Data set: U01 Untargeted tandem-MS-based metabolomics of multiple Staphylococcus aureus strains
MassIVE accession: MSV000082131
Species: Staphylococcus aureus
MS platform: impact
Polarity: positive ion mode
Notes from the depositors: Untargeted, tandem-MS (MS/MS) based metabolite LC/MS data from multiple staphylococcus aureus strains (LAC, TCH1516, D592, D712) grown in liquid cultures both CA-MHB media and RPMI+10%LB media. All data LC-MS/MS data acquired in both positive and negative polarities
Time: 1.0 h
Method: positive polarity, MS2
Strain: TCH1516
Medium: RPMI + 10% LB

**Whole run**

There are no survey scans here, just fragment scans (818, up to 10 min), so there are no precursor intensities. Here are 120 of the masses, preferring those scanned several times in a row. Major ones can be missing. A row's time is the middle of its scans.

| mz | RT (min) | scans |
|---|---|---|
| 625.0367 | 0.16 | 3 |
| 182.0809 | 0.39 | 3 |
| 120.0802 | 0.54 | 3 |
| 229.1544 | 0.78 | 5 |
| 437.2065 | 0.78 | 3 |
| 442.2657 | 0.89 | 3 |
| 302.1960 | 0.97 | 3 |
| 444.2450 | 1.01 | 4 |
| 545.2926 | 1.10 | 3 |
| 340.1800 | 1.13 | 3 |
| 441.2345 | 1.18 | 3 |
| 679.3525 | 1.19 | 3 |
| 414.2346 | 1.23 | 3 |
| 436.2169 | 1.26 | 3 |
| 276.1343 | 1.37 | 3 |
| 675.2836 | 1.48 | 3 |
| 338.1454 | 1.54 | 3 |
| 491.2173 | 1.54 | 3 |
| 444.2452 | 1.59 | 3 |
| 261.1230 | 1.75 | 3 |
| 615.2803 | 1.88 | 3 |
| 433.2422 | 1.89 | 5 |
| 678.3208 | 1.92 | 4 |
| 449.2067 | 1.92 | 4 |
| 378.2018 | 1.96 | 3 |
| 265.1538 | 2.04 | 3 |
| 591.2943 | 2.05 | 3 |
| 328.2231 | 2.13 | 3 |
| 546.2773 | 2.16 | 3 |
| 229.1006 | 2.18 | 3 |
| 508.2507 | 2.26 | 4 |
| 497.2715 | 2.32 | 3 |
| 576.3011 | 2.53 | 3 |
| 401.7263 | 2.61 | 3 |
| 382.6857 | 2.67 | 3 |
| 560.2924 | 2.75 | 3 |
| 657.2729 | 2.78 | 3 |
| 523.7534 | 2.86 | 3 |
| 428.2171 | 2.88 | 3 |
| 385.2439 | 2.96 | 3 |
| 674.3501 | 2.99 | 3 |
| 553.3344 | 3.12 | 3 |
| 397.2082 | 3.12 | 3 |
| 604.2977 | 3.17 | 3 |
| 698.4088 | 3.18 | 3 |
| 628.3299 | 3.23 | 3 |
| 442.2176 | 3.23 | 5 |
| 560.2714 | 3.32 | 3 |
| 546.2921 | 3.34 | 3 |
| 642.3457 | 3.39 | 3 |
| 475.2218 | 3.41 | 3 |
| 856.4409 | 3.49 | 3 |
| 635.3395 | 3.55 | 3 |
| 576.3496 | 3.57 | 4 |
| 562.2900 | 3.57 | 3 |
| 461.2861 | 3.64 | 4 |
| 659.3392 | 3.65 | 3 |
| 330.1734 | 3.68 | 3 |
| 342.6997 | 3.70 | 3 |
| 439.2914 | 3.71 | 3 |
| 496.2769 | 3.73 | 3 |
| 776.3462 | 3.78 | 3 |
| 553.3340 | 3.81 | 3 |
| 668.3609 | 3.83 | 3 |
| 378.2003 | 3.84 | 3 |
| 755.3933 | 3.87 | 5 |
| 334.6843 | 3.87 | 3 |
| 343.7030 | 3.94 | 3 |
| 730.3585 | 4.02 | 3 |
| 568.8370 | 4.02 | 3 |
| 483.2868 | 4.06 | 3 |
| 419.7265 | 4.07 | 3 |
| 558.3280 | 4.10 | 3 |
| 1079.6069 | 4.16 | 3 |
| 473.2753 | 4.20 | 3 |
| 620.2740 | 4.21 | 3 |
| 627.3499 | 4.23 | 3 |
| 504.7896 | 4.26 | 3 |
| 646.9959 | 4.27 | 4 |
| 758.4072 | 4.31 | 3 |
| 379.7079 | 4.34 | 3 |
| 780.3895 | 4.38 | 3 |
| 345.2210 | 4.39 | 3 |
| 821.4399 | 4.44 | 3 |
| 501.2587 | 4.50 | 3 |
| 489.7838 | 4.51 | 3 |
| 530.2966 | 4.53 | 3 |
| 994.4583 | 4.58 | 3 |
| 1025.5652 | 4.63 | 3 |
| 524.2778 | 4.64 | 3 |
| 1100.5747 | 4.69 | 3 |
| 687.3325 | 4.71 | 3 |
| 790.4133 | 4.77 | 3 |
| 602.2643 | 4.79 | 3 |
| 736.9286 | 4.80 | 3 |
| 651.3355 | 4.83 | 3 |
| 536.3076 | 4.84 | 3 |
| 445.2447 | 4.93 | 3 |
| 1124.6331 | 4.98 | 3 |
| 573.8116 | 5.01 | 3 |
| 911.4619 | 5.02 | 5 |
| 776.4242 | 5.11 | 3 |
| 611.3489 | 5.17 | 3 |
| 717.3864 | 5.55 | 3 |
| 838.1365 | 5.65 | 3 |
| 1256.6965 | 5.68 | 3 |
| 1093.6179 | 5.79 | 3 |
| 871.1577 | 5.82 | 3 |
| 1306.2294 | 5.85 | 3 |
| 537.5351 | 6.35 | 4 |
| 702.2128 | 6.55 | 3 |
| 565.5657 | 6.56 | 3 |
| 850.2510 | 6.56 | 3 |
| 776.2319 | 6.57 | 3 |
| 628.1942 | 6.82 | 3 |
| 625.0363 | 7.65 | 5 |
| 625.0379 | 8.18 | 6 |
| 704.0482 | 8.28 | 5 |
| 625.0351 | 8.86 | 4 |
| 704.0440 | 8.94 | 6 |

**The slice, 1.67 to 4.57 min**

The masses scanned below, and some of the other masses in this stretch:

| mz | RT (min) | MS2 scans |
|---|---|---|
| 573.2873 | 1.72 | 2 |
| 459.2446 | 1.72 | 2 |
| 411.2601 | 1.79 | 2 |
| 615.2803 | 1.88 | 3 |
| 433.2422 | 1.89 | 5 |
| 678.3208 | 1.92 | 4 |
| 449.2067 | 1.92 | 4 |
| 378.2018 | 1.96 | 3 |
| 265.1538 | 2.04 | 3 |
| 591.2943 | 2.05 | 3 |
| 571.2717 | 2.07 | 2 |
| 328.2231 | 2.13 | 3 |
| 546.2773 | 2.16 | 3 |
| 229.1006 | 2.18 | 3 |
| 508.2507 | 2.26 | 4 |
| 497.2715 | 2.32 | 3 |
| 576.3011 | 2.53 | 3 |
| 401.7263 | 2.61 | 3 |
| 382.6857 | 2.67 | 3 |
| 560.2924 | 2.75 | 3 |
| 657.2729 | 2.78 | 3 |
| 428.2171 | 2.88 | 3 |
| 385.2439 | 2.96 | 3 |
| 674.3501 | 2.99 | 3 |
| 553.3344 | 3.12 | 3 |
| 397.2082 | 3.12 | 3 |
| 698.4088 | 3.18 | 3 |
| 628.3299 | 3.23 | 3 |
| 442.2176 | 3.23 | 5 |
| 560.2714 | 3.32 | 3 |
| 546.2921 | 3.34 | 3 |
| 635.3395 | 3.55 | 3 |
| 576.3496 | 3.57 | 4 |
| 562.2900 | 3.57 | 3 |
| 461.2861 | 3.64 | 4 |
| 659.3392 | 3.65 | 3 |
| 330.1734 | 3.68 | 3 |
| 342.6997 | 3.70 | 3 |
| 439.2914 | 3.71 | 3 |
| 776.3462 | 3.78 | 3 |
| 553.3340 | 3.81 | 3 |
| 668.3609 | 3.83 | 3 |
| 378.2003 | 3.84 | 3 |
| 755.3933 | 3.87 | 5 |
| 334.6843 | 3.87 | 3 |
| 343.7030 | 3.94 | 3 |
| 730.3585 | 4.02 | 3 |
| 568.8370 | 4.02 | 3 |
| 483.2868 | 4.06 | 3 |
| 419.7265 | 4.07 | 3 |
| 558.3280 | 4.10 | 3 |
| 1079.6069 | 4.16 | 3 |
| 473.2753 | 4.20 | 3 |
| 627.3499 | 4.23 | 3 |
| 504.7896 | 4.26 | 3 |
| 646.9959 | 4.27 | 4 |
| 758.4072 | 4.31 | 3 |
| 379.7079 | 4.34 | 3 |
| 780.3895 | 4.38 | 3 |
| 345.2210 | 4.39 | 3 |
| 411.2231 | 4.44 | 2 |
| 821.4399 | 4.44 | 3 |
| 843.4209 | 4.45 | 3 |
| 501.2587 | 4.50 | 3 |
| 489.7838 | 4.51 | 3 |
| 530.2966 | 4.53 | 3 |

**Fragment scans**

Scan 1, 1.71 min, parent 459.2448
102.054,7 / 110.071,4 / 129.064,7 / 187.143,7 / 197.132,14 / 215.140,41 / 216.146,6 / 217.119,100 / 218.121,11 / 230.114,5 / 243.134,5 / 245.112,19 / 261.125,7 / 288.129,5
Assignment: Ion C20H35N4O8+, likely [M+H]+ of C20H34N4O8; structure open. This scan alone may not settle the call. Estimated probability 0.92.
Structure candidates for C20H34N4O8 [M+H]+, most likely first: CCC(C)C(NC(=O)C(N)CCC(=O)O)C(=O)N1CCCC1C(=O)NC(C(=O)O)C(C)O (in silico): 8%; CC(C)CC(NC(=O)C(N)CCC(=O)O)C(=O)N1CCCC1C(=O)NC(C(=O)O)C(C)O (in silico): 5%; something else: 87%
Peak formulas, by exact mass: 102.054 = C4H8NO2+; 110.071 = C5H8N3+; 129.064 = C5H9N2O2+; 187.143 = C9H19N2O2+; 197.132 = C15H17+; 217.119 = C9H17N2O4+; 230.114 = C9H16N3O4+; 243.134 = C11H19N2O4+; 245.112 = C10H17N2O5+

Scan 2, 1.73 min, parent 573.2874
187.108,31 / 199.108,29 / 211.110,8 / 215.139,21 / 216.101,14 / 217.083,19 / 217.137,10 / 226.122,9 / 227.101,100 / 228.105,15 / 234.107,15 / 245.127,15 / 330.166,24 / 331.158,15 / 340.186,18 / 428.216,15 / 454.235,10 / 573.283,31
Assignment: Ion C24H41N6O10+, likely [M+H]+ of C24H40N6O10; structure open. Estimated probability 0.89.
Peak formulas, by exact mass: 187.108 = C8H15N2O3+; 199.108 = C9H15N2O3+; 211.110 = C15H15O+; 215.139 = C10H19N2O3+; 216.101 = C13H14NO2+; 226.122 = C15H16NO+; 234.107 = C8H16N3O5+; 245.127 = C14H17N2O2+; 428.216 = C23H30N3O5+; 454.235 = C18H36N3O10+ loss of C6H5N3; 573.283 = C24H41N6O10+ (precursor)

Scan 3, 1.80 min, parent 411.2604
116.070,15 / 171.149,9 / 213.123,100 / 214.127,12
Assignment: [M+H]+ of C20H34N4O5; probably CC(C)C(N)C(=O)NC(C(=O)N1CCCC1C(=O)N1CCCC1C(=O)O)C(C)C or a near isomer. Estimated probability 0.78.
Peak formulas, by exact mass: 116.070 = C5H10NO2+; 171.149 = C9H19N2O+; 213.123 = C10H17N2O3+ loss of C10H18N2O2

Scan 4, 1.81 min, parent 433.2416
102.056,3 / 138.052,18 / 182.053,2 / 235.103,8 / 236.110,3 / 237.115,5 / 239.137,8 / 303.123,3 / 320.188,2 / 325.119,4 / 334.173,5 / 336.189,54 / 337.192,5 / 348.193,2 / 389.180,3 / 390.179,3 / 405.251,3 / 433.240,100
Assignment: Tentatively CC(C)C(N)C(=O)NC(C(=O)N1CCCC1C(=O)N1CCCC1C(=O)O)C(C)C or a related isomer (C20H34N4O5, [M+Na]+). This scan alone may not settle the call. Estimated probability 0.61.
Peak formulas, by exact mass: 138.052 = C5H9NNaO2+; 182.053 = C5H9N3NaO3+; 348.193 = C18H26N3O4+; 389.180 = C17H26N4NaO5+ loss of C3H8; 433.240 = C20H34N4NaO5+ (precursor)

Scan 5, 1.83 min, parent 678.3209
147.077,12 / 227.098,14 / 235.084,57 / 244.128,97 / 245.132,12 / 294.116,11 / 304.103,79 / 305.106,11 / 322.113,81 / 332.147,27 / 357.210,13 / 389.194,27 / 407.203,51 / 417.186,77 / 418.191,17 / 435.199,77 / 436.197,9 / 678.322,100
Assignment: Best ion formula, uncertain: C29H44N9O10+. Estimated probability 0.61.

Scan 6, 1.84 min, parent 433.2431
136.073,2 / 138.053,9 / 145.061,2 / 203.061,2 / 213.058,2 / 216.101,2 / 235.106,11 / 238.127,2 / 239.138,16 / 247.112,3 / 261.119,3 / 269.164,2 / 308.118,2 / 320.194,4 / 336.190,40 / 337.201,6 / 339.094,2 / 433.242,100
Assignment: Tentatively CC(C)C(N)C(=O)NC(C(=O)N1CCCC1C(=O)N1CCCC1C(=O)O)C(C)C or a related isomer (C20H34N4O5, [M+Na]+). This scan alone may not settle the call. Estimated probability 0.60.
Peak formulas, by exact mass: 136.073 = C6H11NNaO+; 203.061 = C5H12N2NaO5+; 213.058 = C5H10N4NaO4+; 216.101 = C13H14NO2+; 269.164 = C17H21N2O+; 308.118 = C12H19N3NaO5+ loss of C8H15N; 433.242 = C20H34N4NaO5+ (precursor)

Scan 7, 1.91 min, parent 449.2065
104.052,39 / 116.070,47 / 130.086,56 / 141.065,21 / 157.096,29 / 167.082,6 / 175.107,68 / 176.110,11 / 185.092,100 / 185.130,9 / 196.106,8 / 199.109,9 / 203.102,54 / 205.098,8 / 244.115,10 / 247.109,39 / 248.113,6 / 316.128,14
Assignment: Tentatively CSCCC(NC(=O)C(NC(=O)C(N)C(C)O)C(C)O)C(=O)N1CCCC1C(=O)O or a related isomer (C18H32N4O7S, [M+H]+). Estimated probability 0.59.
Peak formulas, by exact mass: 104.052 = C4H10NS+; 116.070 = C5H10NO2+; 130.086 = C6H12NO2+; 141.065 = C6H9N2O2+; 157.096 = C7H13N2O2+; 167.082 = C8H11N2O2+; 175.107 = C7H15N2O3+; 185.092 = C8H13N2O3+; 185.130 = C14H17+; 196.106 = C9H14N3O2+; 203.102 = C8H15N2O4+; 205.098 = C11H13N2O2+; 247.109 = C10H19N2O3S+; 316.128 = C16H18N3O4+

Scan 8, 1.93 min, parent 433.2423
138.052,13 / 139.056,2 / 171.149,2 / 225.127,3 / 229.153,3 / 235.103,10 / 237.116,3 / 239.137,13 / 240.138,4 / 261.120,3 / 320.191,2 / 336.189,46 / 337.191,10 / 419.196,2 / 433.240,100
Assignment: Tentatively CC(C)C(N)C(=O)NC(C(=O)N1CCCC1C(=O)N1CCCC1C(=O)O)C(C)C or a related isomer (C20H34N4O5, [M+Na]+). Estimated probability 0.60.
Peak formulas, by exact mass: 171.149 = C9H19N2O+; 225.127 = C16H17O+; 320.191 = C15H27N3NaO3+ loss of C5H7NO2; 433.240 = C20H34N4NaO5+ (precursor)

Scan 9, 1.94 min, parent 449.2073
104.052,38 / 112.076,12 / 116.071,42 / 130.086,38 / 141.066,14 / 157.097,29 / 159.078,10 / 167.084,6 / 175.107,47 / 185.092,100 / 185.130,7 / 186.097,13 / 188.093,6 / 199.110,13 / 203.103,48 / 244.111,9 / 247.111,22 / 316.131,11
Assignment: Tentatively CSCCC(NC(=O)C(NC(=O)C(N)C(C)O)C(C)O)C(=O)N1CCCC1C(=O)O or a related isomer (C18H32N4O7S, [M+H]+). Estimated probability 0.59.
Peak formulas, by exact mass: 104.052 = C4H10NS+; 112.076 = C6H10NO+; 116.071 = C5H10NO2+; 130.086 = C6H12NO2+; 141.066 = C6H9N2O2+; 157.097 = C7H13N2O2+; 175.107 = C7H15N2O3+; 185.092 = C8H13N2O3+; 185.130 = C14H17+; 199.110 = C14H15O+; 247.111 = C10H19N2O3S+; 316.131 = C13H22N3O4S+ loss of C5H11NO3

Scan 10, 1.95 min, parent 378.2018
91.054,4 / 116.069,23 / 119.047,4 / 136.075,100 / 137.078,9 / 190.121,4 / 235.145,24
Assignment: [M+H]+ of C19H27N3O5; probably Tyr-Val-Pro, CC(C)C(NC(=O)C(N)Cc1ccc(O)cc1)C(=O)N1CCCC1C(=O)O or a near isomer. Estimated probability 0.78.
Peak formulas, by exact mass: 91.054 = C7H7+; 116.069 = C5H10NO2+; 136.075 = C8H10NO+; 190.121 = C12H16NO+ loss of C7H12N2O4

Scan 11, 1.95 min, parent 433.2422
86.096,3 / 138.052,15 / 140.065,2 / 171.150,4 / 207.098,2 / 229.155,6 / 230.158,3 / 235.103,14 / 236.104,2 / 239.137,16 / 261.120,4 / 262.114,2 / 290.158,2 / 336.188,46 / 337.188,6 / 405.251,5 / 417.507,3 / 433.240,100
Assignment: Tentatively CC(C)C(N)C(=O)NC(C(=O)N1CCCC1C(=O)N1CCCC1C(=O)O)C(C)C or a related isomer (C20H34N4O5, [M+Na]+). Estimated probability 0.62. Likely class: Polypeptides.
Peak formulas, by exact mass: 86.096 = C5H12N+; 171.150 = C9H19N2O+; 262.114 = C11H17N3NaO3+ loss of C9H17NO2; 433.240 = C20H34N4NaO5+ (precursor)

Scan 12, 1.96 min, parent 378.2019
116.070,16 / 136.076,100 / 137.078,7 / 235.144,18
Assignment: [M+H]+ of C19H27N3O5; probably Tyr-Val-Pro, CC(C)C(NC(=O)C(N)Cc1ccc(O)cc1)C(=O)N1CCCC1C(=O)O or a near isomer. Estimated probability 0.79.
Peak formulas, by exact mass: 116.070 = C5H10NO2+; 136.076 = C8H10NO+; 235.144 = C13H19N2O2+ loss of C6H9NO3

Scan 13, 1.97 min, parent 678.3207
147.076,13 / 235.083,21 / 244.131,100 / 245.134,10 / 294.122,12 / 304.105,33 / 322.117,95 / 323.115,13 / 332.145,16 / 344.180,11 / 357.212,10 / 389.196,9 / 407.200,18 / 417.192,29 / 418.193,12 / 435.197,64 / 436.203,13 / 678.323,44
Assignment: Best ion formula, uncertain: C29H44N9O10+. Estimated probability 0.61.
Peak formulas, by exact mass: 147.076 = C5H11N2O3+; 678.323 = C29H44N9O10+ (precursor)

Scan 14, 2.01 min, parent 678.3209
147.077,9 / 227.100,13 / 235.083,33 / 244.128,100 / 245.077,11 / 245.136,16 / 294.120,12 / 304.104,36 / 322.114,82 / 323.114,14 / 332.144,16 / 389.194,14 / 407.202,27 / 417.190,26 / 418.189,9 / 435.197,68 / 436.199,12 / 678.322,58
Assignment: Best ion formula, uncertain: C29H44N9O10+. Estimated probability 0.61.

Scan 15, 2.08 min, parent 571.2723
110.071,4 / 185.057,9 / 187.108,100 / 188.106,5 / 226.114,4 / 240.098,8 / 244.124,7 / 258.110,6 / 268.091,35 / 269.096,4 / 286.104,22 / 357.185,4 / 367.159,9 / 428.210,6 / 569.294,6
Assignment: Ion C24H39N6O10+, likely [M+H]+ of C24H38N6O10; structure open. Estimated probability 0.78.
Peak formulas, by exact mass: 110.071 = C5H8N3+; 185.057 = C8H5N6+; 187.108 = C8H15N2O3+; 188.106 = C12H14NO+; 226.114 = C5H16N5O5+; 244.124 = C5H18N5O6+; 258.110 = C15H16NO3+; 268.091 = C11H14N3O5+; 428.210 = C18H30N5O7+ loss of C6H9NO3

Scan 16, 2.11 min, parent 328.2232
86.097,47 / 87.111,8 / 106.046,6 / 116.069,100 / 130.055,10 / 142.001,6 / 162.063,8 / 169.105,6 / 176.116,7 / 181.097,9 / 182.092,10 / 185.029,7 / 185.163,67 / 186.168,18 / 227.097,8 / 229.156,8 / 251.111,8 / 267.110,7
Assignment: Ion C16H30N3O4+, likely [M+H]+ of C16H29N3O4; structure open. Estimated probability 0.84.
Structure candidates for C16H29N3O4 [M+H]+, most likely first: Ile-Val-Pro, CCC(C)C(N)C(=O)NC(C(=O)N1CCCC1C(=O)O)C(C)C: 18%; Val-Leu-Pro, CC(C)CC(NC(=O)C(N)C(C)C)C(=O)N1CCCC1C(=O)O: 13%; Val-Ile-Pro, CCC(C)C(NC(=O)C(N)C(C)C)C(=O)N1CCCC1C(=O)O: 12%; Leu-Val-Pro, CC(C)CC(N)C(=O)NC(C(=O)N1CCCC1C(=O)O)C(C)C: 10%; something else: 47%
Peak formulas, by exact mass: 86.097 = C5H12N+; 116.069 = C5H10NO2+; 176.116 = C10H14N3+; 181.097 = C9H13N2O2+ loss of C7H17NO2; 182.092 = C8H12N3O2+ loss of C8H18O2; 185.163 = C10H21N2O+ loss of C6H9NO3

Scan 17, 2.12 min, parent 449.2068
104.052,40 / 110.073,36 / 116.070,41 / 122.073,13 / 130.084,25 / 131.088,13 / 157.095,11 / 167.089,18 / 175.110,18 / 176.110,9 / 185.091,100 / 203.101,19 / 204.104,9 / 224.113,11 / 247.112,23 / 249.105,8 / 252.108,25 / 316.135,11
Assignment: Ion C18H33N4O7S+, likely [M+H]+ of C18H32N4O7S; structure open. Estimated probability 0.75.
Structure candidates for C18H32N4O7S [M+H]+, most likely first: CSCCC(NC(=O)C(NC(=O)C(N)C(C)O)C(C)O)C(=O)N1CCCC1C(=O)O: 44%; something else: 56%
Peak formulas, by exact mass: 104.052 = C4H10NS+; 116.070 = C5H10NO2+; 122.073 = C3H12N3S+; 131.088 = C7H15S+; 167.089 = C10H15S+; 176.110 = C8H18NOS+; 185.091 = C8H13N2O3+; 203.101 = C8H15N2O4+; 224.113 = C8H18NO6+; 247.112 = C15H19OS+; 252.108 = C9H18NO7+ loss of C9H15N3S; 316.135 = C14H22NO7+ loss of C4H11N3S

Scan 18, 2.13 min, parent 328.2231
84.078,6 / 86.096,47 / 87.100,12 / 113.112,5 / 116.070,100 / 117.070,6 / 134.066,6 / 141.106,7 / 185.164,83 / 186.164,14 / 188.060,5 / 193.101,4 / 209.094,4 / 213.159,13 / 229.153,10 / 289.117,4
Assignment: Ion C16H30N3O4+, likely [M+H]+ of C16H29N3O4; structure open. Estimated probability 0.95.
Structure candidates for C16H29N3O4 [M+H]+, most likely first: Val-Leu-Pro, CC(C)CC(NC(=O)C(N)C(C)C)C(=O)N1CCCC1C(=O)O: 25%; Val-Ile-Pro, CCC(C)C(NC(=O)C(N)C(C)C)C(=O)N1CCCC1C(=O)O: 10%; something else: 65%
Peak formulas, by exact mass: 86.096 = C5H12N+; 116.070 = C5H10NO2+; 117.070 = C9H9+; 185.164 = C10H21N2O+ loss of C6H9NO3; 213.159 = C11H21N2O2+ loss of C5H9NO2; 229.153 = C11H21N2O3+ loss of C5H9NO

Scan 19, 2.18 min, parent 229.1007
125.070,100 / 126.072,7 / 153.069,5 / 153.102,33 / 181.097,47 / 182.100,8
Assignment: Tentatively cyclo(methionylpropyl), CSCCC1NC(=O)C2CCCN2C1=O or a related isomer (C10H16N2O2S, [M+H]+). Estimated probability 0.57.
Peak formulas, by exact mass: 125.070 = C6H9N2O+ loss of C4H8OS; 153.069 = C4H13N2O2S+ loss of C6H4; 153.102 = C8H13N2O+ loss of C2H4OS; 181.097 = C9H13N2O2+ loss of CH4S

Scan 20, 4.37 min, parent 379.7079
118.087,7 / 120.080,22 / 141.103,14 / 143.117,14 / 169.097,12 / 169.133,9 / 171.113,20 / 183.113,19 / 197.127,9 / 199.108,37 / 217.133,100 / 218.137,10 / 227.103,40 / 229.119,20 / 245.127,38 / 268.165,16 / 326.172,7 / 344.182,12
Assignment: By mass alone: 141.103 C7H13N2O+, 120.080 C8H10N+, 118.087 C5H12NO2+. Formula: undetermined. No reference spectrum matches.

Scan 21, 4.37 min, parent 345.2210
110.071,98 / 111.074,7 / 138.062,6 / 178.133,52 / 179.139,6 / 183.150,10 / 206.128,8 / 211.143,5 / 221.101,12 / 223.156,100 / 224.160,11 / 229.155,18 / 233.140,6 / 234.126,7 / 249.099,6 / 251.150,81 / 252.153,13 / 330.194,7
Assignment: Probably not a sample metabolite as such: magnesium adduct ion, MgC13H34N2O5Na+. Estimated probability 0.51.

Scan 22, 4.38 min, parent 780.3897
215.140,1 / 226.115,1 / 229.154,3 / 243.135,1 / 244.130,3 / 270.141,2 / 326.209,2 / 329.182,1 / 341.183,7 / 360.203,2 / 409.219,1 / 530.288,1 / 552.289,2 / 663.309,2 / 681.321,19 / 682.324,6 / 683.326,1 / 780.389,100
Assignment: Best ion formula, uncertain: C37H55N7NaO10+. This ion alone may not settle the call. Estimated probability 0.72.
Peak formulas, by exact mass: 215.140 = C13H20NaO+; 780.389 = C37H55N7NaO10+ (precursor)

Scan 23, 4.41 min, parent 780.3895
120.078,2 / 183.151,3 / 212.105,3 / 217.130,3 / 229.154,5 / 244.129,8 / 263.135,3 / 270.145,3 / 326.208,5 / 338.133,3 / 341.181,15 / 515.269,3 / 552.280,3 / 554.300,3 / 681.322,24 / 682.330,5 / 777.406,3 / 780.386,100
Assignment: Best ion formula, uncertain: C37H55N7NaO10+. This ion alone may not settle the call. Estimated probability 0.67.
Peak formulas, by exact mass: 120.078 = C6H11NNa+; 217.130 = C11H18N2NaO+; 780.386 = C37H55N7NaO10+ (precursor)

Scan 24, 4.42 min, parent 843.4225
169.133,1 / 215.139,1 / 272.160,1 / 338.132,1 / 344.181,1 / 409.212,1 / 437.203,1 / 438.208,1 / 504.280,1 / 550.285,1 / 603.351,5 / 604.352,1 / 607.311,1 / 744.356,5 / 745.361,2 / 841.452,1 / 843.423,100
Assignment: Ion C38H60N8NaO12+, likely [M+Na]+ of C38H60N8O12; structure open. This ion alone may not settle the call. Estimated probability 0.86.
Peak formulas, by exact mass: 169.133 = C9H17N2O+; 843.423 = C38H60N8NaO12+ (precursor)

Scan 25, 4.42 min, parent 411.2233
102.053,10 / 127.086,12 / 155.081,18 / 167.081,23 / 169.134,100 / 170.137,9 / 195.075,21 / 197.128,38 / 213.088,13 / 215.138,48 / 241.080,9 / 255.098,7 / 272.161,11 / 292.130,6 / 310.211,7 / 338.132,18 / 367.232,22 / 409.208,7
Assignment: Neutral losses: CO2 to 367.232. By mass alone: 169.134 C9H17N2O+, 102.053 C4H8NO2+. Formula: undetermined. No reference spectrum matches.

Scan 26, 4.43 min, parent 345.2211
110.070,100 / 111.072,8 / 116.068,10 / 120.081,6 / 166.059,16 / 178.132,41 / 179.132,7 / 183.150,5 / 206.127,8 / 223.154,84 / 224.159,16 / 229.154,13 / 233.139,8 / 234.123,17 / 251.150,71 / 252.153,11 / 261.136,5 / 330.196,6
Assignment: Probably not a sample metabolite as such: magnesium adduct ion, MgC13H34N2O5Na+. Estimated probability 0.51.

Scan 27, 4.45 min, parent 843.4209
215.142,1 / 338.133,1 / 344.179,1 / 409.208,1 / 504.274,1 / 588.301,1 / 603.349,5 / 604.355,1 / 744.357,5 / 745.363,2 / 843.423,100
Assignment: Ion C38H60N8NaO12+, likely [M+Na]+ of C38H60N8O12; structure open. This ion alone may not settle the call. Estimated probability 0.86.
Peak formulas, by exact mass: 215.142 = C15H19O+; 744.357 = C35H50N7O11+; 843.423 = C38H60N8NaO12+ (precursor)

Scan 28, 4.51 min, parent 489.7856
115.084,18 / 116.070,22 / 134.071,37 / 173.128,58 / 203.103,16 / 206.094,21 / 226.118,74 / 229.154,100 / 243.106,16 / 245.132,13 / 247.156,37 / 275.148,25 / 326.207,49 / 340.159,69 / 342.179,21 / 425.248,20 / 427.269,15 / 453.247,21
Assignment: By mass alone: 116.070 C5H10NO2+. Formula: undetermined. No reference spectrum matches.

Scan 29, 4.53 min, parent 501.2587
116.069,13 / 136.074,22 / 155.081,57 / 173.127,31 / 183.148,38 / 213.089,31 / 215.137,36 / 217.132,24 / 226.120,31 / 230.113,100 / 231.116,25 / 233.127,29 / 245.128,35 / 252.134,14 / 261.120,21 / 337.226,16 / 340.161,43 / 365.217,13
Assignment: By mass alone: 116.069 C5H10NO2+. Tentative formulas, best first: C27H37N2O7+, score 0.09. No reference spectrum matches.

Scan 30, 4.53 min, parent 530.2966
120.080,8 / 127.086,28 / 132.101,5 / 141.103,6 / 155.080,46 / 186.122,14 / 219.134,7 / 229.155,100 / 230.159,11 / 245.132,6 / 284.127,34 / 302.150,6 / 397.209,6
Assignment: Tentatively CCC(C)C(NC(=O)C1CCCN1C(=O)C(Cc1ccccc1)NC(=O)C1CCCN1C(=O)CN)C(=O)O or a related isomer (C27H39N5O6, [M+H]+). Estimated probability 0.52.
Structure candidates for C27H39N5O6 [M+H]+, most likely first: CCC(C)C(NC(=O)C1CCCN1C(=O)C(Cc1ccccc1)NC(=O)C1CCCN1C(=O)CN)C(=O)O: 29%; CC(C)CC(NC(=O)C1CCCN1C(=O)C(Cc1ccccc1)NC(=O)C1CCCN1C(=O)CN)C(=O)O: 17%; something else: 54%
Peak formulas, by exact mass: 120.080 = C8H10N+; 127.086 = C6H11N2O+; 132.101 = C6H14NO2+; 155.080 = C7H11N2O2+; 186.122 = C8H16N3O2+; 219.134 = C9H19N2O4+; 229.155 = C11H21N2O3+; 245.132 = C19H17+; 284.127 = C17H18NO3+; 302.150 = C16H20N3O3+

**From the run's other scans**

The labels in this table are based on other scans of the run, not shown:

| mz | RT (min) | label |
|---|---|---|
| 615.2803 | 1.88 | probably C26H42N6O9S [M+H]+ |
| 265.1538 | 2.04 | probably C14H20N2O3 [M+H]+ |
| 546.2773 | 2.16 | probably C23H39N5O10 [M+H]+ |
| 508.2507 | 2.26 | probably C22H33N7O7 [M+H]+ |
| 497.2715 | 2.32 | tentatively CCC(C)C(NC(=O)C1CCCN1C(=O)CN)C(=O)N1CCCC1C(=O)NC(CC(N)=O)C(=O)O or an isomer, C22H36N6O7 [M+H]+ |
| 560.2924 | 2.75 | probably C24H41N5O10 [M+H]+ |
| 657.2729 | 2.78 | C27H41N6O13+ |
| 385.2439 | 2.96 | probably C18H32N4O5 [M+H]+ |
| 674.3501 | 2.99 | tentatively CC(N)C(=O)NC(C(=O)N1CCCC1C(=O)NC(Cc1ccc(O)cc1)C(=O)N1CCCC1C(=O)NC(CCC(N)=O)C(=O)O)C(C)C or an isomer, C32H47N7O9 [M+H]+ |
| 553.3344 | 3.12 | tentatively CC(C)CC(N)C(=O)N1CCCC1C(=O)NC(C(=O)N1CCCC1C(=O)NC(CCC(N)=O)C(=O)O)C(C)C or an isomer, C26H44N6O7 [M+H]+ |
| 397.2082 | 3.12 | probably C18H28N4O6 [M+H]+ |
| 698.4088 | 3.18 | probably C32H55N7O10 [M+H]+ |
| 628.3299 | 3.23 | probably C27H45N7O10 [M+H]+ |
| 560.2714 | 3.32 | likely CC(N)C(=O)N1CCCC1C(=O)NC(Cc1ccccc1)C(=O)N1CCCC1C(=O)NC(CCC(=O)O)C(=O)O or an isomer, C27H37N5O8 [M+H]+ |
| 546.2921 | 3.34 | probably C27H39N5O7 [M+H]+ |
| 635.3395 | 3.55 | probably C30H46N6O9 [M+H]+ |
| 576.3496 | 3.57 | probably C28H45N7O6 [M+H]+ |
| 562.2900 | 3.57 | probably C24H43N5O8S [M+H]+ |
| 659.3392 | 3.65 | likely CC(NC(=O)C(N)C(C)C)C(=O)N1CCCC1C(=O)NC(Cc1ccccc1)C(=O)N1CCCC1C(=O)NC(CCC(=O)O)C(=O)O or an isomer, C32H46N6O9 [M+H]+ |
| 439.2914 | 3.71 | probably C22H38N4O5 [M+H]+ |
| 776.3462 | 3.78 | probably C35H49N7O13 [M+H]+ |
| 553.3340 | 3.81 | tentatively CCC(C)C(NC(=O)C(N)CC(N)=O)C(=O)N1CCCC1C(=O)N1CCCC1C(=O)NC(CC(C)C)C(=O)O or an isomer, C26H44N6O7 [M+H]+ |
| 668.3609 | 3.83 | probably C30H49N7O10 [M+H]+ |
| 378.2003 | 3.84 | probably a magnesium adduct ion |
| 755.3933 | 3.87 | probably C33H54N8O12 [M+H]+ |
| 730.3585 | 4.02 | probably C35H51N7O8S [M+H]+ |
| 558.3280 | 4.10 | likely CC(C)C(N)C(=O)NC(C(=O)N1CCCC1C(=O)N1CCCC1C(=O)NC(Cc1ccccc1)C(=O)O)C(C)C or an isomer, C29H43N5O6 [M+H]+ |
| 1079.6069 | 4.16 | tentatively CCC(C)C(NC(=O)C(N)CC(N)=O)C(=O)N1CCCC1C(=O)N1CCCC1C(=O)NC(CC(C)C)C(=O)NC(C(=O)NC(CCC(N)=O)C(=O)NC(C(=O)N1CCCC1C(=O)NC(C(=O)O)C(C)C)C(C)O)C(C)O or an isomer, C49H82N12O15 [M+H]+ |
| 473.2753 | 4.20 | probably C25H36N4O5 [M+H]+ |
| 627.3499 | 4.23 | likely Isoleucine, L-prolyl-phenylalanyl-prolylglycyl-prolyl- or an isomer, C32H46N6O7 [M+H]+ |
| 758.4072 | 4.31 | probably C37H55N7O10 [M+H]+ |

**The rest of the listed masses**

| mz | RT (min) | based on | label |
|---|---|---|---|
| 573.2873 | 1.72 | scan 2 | probably C24H40N6O10 [M+H]+ |
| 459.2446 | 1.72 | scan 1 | probably C20H34N4O8 [M+H]+ |
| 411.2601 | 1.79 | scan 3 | likely CC(C)C(N)C(=O)NC(C(=O)N1CCCC1C(=O)N1CCCC1C(=O)O)C(C)C or an isomer, C20H34N4O5 [M+H]+ |
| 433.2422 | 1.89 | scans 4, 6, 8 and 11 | tentatively CC(C)C(N)C(=O)NC(C(=O)N1CCCC1C(=O)N1CCCC1C(=O)O)C(C)C or an isomer, C20H34N4O5 [M+Na]+ |
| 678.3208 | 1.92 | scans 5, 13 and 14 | tentatively C29H44N9O10+ |
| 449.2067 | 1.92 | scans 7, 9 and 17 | tentatively CSCCC(NC(=O)C(NC(=O)C(N)C(C)O)C(C)O)C(=O)N1CCCC1C(=O)O or an isomer, C18H32N4O7S [M+H]+ |
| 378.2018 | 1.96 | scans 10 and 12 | likely Tyr-Val-Pro or an isomer, C19H27N3O5 [M+H]+ |
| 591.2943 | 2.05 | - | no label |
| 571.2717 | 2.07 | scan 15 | probably C24H38N6O10 [M+H]+ |
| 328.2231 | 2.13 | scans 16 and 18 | probably C16H29N3O4 [M+H]+ |
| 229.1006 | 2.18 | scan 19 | tentatively cyclo(methionylpropyl) or an isomer, C10H16N2O2S [M+H]+ |
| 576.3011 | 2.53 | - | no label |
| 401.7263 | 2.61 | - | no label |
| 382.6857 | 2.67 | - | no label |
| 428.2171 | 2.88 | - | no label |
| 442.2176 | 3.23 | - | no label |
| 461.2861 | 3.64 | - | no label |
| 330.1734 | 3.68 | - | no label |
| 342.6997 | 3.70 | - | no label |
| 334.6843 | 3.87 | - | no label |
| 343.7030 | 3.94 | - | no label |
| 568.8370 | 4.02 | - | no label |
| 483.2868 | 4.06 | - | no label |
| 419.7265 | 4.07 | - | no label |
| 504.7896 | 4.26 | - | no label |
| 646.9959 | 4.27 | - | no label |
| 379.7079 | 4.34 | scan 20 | no label |
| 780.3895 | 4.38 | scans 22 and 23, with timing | probably [M+Na]+ of the molecule that gives 758.4072 (C37H55N7O10) |
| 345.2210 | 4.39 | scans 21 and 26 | probably a magnesium adduct ion |
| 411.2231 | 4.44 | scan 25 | no label |
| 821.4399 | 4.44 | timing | probably [M+H]+ of the molecule that gives 843.4209 (C38H60N8O12) |
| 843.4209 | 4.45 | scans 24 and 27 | probably C38H60N8O12 [M+Na]+ |
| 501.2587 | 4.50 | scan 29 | no label |
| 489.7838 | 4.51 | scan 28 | no label |
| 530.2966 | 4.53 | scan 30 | tentatively CCC(C)C(NC(=O)C1CCCN1C(=O)C(Cc1ccccc1)NC(=O)C1CCCN1C(=O)CN)C(=O)O or an isomer, C27H39N5O6 [M+H]+ |

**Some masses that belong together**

- At 4.31 min, 2 masses probably come from one molecule, C37H55N7O10: 758.4072 [M+H]+ and 780.3895 [M+Na]+.
- At 4.45 min, 2 masses probably come from one molecule, C38H60N8O12: 843.4209 [M+Na]+ and 821.4399 [M+H]+.